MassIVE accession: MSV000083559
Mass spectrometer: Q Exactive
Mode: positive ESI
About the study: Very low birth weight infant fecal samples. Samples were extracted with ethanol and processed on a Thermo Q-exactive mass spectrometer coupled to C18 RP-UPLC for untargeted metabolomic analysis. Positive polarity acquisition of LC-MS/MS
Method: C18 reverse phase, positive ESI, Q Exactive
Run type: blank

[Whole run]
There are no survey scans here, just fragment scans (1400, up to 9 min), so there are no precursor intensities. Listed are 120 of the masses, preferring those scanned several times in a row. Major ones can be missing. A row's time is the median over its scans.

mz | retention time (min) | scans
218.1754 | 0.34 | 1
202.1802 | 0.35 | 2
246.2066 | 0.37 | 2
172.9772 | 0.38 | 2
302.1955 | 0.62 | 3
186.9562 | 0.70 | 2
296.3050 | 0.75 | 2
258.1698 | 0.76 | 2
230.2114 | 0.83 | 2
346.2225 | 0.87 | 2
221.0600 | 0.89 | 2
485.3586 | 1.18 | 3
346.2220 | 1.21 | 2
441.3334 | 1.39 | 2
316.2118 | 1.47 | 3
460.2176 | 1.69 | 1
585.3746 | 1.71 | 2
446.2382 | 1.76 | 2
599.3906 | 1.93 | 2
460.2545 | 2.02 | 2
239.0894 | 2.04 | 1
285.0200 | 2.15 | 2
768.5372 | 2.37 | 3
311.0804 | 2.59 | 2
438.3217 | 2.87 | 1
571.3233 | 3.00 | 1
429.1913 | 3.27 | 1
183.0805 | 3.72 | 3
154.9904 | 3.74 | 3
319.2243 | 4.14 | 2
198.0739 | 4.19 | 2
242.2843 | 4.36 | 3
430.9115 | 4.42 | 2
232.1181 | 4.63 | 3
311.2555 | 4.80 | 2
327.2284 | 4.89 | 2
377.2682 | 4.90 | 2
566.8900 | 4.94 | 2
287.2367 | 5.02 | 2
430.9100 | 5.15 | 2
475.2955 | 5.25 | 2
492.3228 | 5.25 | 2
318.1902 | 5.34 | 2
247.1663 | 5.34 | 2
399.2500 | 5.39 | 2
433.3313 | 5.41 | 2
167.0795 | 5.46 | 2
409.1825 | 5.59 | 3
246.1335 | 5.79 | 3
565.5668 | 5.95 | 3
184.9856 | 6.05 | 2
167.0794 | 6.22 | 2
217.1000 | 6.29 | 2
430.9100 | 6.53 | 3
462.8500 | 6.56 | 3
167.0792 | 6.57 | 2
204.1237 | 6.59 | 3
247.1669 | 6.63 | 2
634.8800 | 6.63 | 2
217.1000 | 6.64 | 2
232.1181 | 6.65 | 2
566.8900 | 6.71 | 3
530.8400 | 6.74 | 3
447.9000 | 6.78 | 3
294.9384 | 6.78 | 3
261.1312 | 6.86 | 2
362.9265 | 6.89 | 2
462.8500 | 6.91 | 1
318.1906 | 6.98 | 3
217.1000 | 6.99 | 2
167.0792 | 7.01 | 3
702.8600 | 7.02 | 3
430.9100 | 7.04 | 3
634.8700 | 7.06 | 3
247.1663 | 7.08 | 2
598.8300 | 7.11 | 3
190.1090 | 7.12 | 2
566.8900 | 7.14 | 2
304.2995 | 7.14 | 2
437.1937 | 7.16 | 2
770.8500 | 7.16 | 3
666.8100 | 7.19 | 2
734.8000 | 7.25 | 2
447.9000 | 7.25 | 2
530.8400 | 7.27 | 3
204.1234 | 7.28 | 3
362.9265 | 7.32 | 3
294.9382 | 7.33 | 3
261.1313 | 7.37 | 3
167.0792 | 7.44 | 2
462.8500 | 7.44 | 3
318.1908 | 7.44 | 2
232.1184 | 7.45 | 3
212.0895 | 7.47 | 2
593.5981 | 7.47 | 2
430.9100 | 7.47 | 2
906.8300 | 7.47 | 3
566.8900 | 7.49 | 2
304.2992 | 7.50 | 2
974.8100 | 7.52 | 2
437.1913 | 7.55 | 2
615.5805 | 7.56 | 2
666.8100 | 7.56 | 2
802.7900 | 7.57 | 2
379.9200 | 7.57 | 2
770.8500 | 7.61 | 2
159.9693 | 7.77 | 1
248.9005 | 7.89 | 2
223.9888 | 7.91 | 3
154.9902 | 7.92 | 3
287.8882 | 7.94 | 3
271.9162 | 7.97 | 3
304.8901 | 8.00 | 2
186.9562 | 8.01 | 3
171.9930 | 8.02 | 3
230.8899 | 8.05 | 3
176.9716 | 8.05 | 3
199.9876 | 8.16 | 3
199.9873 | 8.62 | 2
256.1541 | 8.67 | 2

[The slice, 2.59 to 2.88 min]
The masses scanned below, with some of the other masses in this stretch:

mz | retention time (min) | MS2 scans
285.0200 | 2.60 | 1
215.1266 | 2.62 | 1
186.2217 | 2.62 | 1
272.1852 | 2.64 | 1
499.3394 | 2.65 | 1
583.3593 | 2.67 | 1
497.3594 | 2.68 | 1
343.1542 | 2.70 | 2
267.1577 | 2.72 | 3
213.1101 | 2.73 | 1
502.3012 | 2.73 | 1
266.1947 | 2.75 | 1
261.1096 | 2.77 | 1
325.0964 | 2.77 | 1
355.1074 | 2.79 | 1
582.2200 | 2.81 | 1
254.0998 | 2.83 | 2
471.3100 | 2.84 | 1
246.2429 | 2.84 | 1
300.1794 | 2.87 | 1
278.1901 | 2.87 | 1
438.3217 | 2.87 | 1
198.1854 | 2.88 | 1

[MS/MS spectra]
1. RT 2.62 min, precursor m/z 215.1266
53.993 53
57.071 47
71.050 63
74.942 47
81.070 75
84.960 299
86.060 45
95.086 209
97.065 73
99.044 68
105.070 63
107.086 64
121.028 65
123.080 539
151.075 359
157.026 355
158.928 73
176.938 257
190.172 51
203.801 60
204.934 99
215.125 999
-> By mass alone: 107.086 C8H11+, 95.086 C7H11+, 81.070 C6H9+, 71.050 C4H7O+, 57.071 C4H9+.

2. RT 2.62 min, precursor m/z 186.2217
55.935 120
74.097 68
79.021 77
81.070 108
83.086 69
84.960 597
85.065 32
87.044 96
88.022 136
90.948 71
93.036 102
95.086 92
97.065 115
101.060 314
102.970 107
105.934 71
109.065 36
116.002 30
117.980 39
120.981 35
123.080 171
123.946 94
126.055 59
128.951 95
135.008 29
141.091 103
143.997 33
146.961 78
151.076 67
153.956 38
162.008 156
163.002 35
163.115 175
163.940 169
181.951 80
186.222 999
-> Tentative composition C12H28N+. Much of the strong signal is not assigned to this ion.

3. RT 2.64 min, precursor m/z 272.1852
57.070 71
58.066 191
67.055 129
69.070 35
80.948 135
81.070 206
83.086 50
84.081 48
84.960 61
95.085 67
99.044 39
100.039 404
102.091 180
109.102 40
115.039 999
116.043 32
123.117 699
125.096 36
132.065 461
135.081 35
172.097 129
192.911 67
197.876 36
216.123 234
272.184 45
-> Likely formula C14H25NO4 ([M+H]+, ion C14H26NO4+).
Assigned peaks:
57.070 = C4H9+
58.066 = C3H8N+
67.055 = C5H7+
81.070 = C6H9+ (loss of C8H17NO4)
83.086 = C6H11+ (loss of C8H15NO4)
84.081 = C5H10N+ (loss of C9H16O4)
95.085 = C7H11+ (loss of C7H15NO4)
100.039 = C4H6NO2+ (loss of C10H20O2)
102.091 = C5H12NO+ (loss of C9H14O3)
115.039 = C5H7O3+ (loss of C9H19NO)
123.117 = C9H15+ (loss of C5H11NO4)
132.065 = C5H10NO3+ (loss of C9H16O)
172.097 = C8H14NO3+ (loss of C6H12O)
216.123 = C10H18NO4+ (loss of C4H8)
272.184 = precursor
Chance of each structure for C14H25NO4 [M+H]+:
COC(=O)CCC(=O)N1C(C)(C)CC(O)CC1(C)C (in silico) 0.18
COC(=O)CCC(=O)OC1CC(C)(C)NC(C)(C)C1 0.03
other 0.79

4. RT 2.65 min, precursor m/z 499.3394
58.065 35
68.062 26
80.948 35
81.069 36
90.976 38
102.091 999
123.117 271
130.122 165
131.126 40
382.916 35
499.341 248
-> Tentative composition C26H47N2O7+. A better scan would help confirm this.
Assigned peaks:
102.091 = C5H12NO+
123.117 = C9H15+
130.122 = C7H16NO+
499.341 = precursor

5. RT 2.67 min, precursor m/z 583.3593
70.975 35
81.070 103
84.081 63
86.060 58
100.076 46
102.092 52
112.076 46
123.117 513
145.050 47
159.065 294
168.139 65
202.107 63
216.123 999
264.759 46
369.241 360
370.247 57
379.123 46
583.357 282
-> Tentative composition C30H51N2O9+. Another ion of the same compound would help confirm this.
Assigned peaks:
81.070 = C6H9+
84.081 = C5H10N+
86.060 = C4H8NO+
100.076 = C5H10NO+
102.092 = C5H12NO+
112.076 = C6H10NO+
123.117 = C9H15+
145.050 = C6H9O4+
159.065 = C7H11O4+
168.139 = C10H18NO+
202.107 = C9H16NO4+
216.123 = C10H18NO4+
369.241 = C19H33N2O5+
583.357 = precursor

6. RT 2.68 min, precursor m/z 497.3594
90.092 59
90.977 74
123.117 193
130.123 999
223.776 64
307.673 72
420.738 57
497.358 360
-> By mass alone: 123.117 C9H15+, 90.092 C4H12NO+. Formula candidates: C27H49N2O6+ 0.12.

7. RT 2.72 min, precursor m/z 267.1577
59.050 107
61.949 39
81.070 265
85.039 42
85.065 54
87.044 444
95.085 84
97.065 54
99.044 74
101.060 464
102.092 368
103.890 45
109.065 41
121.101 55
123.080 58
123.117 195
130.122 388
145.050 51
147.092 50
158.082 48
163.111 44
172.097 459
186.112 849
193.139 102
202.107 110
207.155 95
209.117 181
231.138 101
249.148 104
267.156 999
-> Precursor loses H2O to 249.148, 2 H2O to 231.138. By mass alone: 147.092 C9H11N2+, 123.117 C9H15+, 121.101 C9H13+, 95.085 C7H11+, 87.044 C4H7O2+, 81.070 C6H9+, 59.050 C3H7O+.

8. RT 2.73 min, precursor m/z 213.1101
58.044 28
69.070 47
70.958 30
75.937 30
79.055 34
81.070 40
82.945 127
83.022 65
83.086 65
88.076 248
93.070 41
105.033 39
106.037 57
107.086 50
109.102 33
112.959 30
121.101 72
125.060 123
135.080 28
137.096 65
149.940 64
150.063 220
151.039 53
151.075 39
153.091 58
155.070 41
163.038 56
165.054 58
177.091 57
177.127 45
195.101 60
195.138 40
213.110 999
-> Tentative composition C9H18NaO4+. The call may need more than this one scan.

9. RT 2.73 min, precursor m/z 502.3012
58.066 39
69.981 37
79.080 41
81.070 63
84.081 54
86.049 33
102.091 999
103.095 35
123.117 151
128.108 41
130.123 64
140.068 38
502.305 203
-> Formula candidates: C25H44NO9+ 0.58. Under C25H44NO9+: peaks explained: 123.117 C9H15+, 81.070 C6H9+.

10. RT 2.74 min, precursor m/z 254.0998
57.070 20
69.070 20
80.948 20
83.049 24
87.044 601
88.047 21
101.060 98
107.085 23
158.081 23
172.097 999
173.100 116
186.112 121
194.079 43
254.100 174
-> [M+Na]+ of C10H17NO5; best candidate, uncertain: 2-[acetyl(2-acetyloxyethyl)amino]ethyl acetate, CC(=O)OCCN(CCOC(C)=O)C(C)=O.
Assigned peaks:
87.044 = C4H7O2+ (loss of C6H10NNaO3)
101.060 = C5H9O2+ (loss of C5H8NNaO3)
172.097 = C8H14NO3+ (loss of C2H3NaO2)
186.112 = C9H16NO3+ (loss of CHNaO2)
194.079 = C8H13NNaO3+ (loss of C2H4O2)
254.100 = precursor
Chance of each structure for C10H17NO5 [M+Na]+:
2-[acetyl(2-acetyloxyethyl)amino]ethyl acetate, CC(=O)OCCN(CCOC(C)=O)C(C)=O 0.64
other 0.36

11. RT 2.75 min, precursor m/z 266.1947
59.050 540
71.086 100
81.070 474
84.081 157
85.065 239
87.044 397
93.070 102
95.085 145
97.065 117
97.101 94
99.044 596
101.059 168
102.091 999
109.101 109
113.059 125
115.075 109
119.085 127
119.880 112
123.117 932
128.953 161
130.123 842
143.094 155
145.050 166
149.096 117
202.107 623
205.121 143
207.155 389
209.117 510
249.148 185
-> By mass alone: 123.117 C9H15+, 119.085 C9H11+, 109.101 C8H13+, 97.101 C7H13+, 95.085 C7H11+, 93.070 C7H9+, 84.081 C5H10N+, 81.070 C6H9+, 71.086 C5H11+, 59.050 C3H7O+. Formula candidates: C12H28NO5+ 0.08.

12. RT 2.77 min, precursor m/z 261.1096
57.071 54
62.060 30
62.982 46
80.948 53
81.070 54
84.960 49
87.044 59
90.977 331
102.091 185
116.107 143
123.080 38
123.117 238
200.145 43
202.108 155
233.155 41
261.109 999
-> By mass alone: 123.117 C9H15+, 87.044 C4H7O2+, 81.070 C6H9+, 62.060 C2H8NO+, 57.071 C4H9+.

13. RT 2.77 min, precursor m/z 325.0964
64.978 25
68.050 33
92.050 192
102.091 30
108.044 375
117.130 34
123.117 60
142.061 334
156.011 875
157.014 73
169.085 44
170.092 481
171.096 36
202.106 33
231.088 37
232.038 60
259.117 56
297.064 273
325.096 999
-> Likely formula C13H16N4O4S ([M+H]+, ion C13H17N4O4S+). Likely class: Benzene and substituted derivatives.
Assigned peaks:
92.050 = C6H6N+
108.044 = C6H6NO+
123.117 = C9H15+
142.061 = C5H8N3O2+ (loss of C8H9NO2S)
156.011 = C6H6NO2S+ (loss of C7H11N3O2)
170.092 = C7H12N3O2+ (loss of C6H5NO2S)
231.088 = C11H11N4O2+ (loss of C2H6O2S)
232.038 = C7H10N3O4S+ (loss of C6H7N)
297.064 = C11H13N4O4S+ (loss of C2H4)
325.096 = precursor
Chance of each structure for C13H16N4O4S [M+H]+:
CCOc1nc(NS(=O)(=O)c2ccc(N)cc2)cc(OC)n1 (in silico) 0.09
CCOc1cc(NS(=O)(=O)c2ccc(N)cc2)nc(OC)n1 (in silico) 0.05
CCOc1cc(OC)nc(NS(=O)(=O)c2ccc(N)cc2)n1 (in silico) 0.03
other 0.83

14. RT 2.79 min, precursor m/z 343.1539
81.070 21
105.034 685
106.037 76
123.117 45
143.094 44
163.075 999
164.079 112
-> [M+H]+ of C20H22O5; best candidate, uncertain: Di(propylene glycol) dibenzoate, CC(COCC(C)OC(=O)c1ccccc1)OC(=O)c1ccccc1.
Assigned peaks:
105.034 = C7H5O+
123.117 = C9H15+
163.075 = C10H11O2+ (loss of C10H12O3)
Chance of each structure for C20H22O5 [M+H]+:
Di(propylene glycol) dibenzoate, CC(COCC(C)OC(=O)c1ccccc1)OC(=O)c1ccccc1 0.60
2-(2-benzoyloxypropoxy)propyl benzoate, CC(COC(=O)c1ccccc1)OCC(C)OC(=O)c1ccccc1 0.11
3-(3-benzoyloxypropoxy)propyl benzoate, O=C(OCCCOCCCOC(=O)c1ccccc1)c1ccccc1 0.10
2-(1-benzoyloxypropan-2-yloxy)propyl benzoate, CC(COC(=O)c1ccccc1)OC(C)COC(=O)c1ccccc1 0.09
other 0.10

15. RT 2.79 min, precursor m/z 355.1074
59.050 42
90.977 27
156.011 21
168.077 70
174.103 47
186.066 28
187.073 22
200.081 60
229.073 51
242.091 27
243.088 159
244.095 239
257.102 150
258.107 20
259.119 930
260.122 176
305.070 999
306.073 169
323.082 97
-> Likely formula C14H18N4O5S ([M+H]+, ion C14H19N4O5S+).
Assigned peaks:
59.050 = C3H7O+
168.077 = C7H10N3O2+ (loss of C7H9NO3S)
174.103 = C10H12N3+ (loss of C4H7NO5S)
200.081 = C11H10N3O+ (loss of C3H9NO4S)
229.073 = C11H9N4O2+
243.088 = C12H11N4O2+
244.095 = C12H12N4O2+•
257.102 = C13H13N4O2+
259.119 = C13H15N4O2+ (loss of CH4O3S)
305.070 = C13H13N4O3S+
323.082 = C13H15N4O4S+ (loss of CH4O)

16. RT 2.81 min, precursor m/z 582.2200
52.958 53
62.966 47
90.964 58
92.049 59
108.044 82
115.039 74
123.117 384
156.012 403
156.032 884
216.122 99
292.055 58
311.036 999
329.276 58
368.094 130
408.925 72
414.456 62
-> By mass alone: 123.117 C9H15+, 115.039 C5H7O3+, 92.049 C6H6N+.

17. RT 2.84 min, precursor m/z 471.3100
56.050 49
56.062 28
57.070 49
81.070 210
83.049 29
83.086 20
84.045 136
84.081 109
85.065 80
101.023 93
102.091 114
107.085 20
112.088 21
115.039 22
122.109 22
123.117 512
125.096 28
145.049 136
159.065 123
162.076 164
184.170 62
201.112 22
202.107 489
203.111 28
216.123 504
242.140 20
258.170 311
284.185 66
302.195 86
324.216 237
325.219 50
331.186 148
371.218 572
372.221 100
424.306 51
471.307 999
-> Tentative composition C24H43N2O7+. A better scan would help confirm this.
Assigned peaks:
56.050 = C3H6N+
57.070 = C4H9+
81.070 = C6H9+
83.049 = C5H7O+
84.045 = C4H6NO+
84.081 = C5H10N+
85.065 = C5H9O+
101.023 = C4H5O3+
102.091 = C5H12NO+
123.117 = C9H15+
125.096 = C8H13O+
145.049 = C6H9O4+
159.065 = C7H11O4+
162.076 = C6H12NO4+
184.170 = C11H22NO+
202.107 = C9H16NO4+
216.123 = C10H18NO4+
258.170 = C13H24NO4+
284.185 = C15H26NO4+ (loss of C9H17NO3)
302.195 = C15H28NO5+ (loss of C9H15NO2)
324.216 = C18H30NO4+ (loss of C6H13NO3)
331.186 = C15H27N2O6+ (loss of C9H16O)
371.218 = C18H31N2O6+ (loss of C6H12O)
471.307 = precursor

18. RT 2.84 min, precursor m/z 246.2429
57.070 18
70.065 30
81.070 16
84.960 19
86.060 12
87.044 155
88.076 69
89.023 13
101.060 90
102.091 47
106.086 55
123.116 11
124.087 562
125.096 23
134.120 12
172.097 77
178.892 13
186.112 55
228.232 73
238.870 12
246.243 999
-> Ion formula C14H32NO2+; adduct and structure open.

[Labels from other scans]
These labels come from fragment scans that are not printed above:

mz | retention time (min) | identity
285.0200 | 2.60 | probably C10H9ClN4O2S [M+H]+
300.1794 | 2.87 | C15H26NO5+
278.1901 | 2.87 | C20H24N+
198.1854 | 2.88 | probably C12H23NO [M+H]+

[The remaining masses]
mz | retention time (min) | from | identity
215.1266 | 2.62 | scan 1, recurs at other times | unknown (perhaps background, or a peak's tail)
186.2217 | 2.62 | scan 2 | tentatively C12H28N+ (the spectrum may be mixed)
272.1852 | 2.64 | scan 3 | probably C14H25NO4 [M+H]+
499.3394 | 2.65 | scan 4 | tentatively C26H47N2O7+
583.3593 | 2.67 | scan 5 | tentatively C30H51N2O9+
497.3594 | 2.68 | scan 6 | unknown
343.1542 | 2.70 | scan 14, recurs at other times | tentatively Di(propylene glycol) dibenzoate, C20H22O5 [M+H]+, usually a lab contaminant (perhaps background, or a peak's tail)
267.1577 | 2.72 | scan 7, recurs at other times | unknown (perhaps background, or a peak's tail)
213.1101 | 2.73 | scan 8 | tentatively C9H18NaO4+
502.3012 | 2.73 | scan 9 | unknown
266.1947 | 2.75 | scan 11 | unknown
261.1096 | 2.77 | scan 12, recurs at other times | unknown (perhaps background, or a peak's tail)
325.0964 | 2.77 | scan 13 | probably C13H16N4O4S [M+H]+
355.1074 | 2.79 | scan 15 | probably C14H18N4O5S [M+H]+
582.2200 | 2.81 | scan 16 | unknown
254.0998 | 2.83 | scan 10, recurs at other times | tentatively 2-[acetyl(2-acetyloxyethyl)amino]ethyl acetate, C10H17NO5 [M+Na]+, usually a lab contaminant (perhaps background, or a peak's tail)
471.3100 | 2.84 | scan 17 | tentatively C24H43N2O7+
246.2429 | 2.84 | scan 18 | probably C14H32NO2+
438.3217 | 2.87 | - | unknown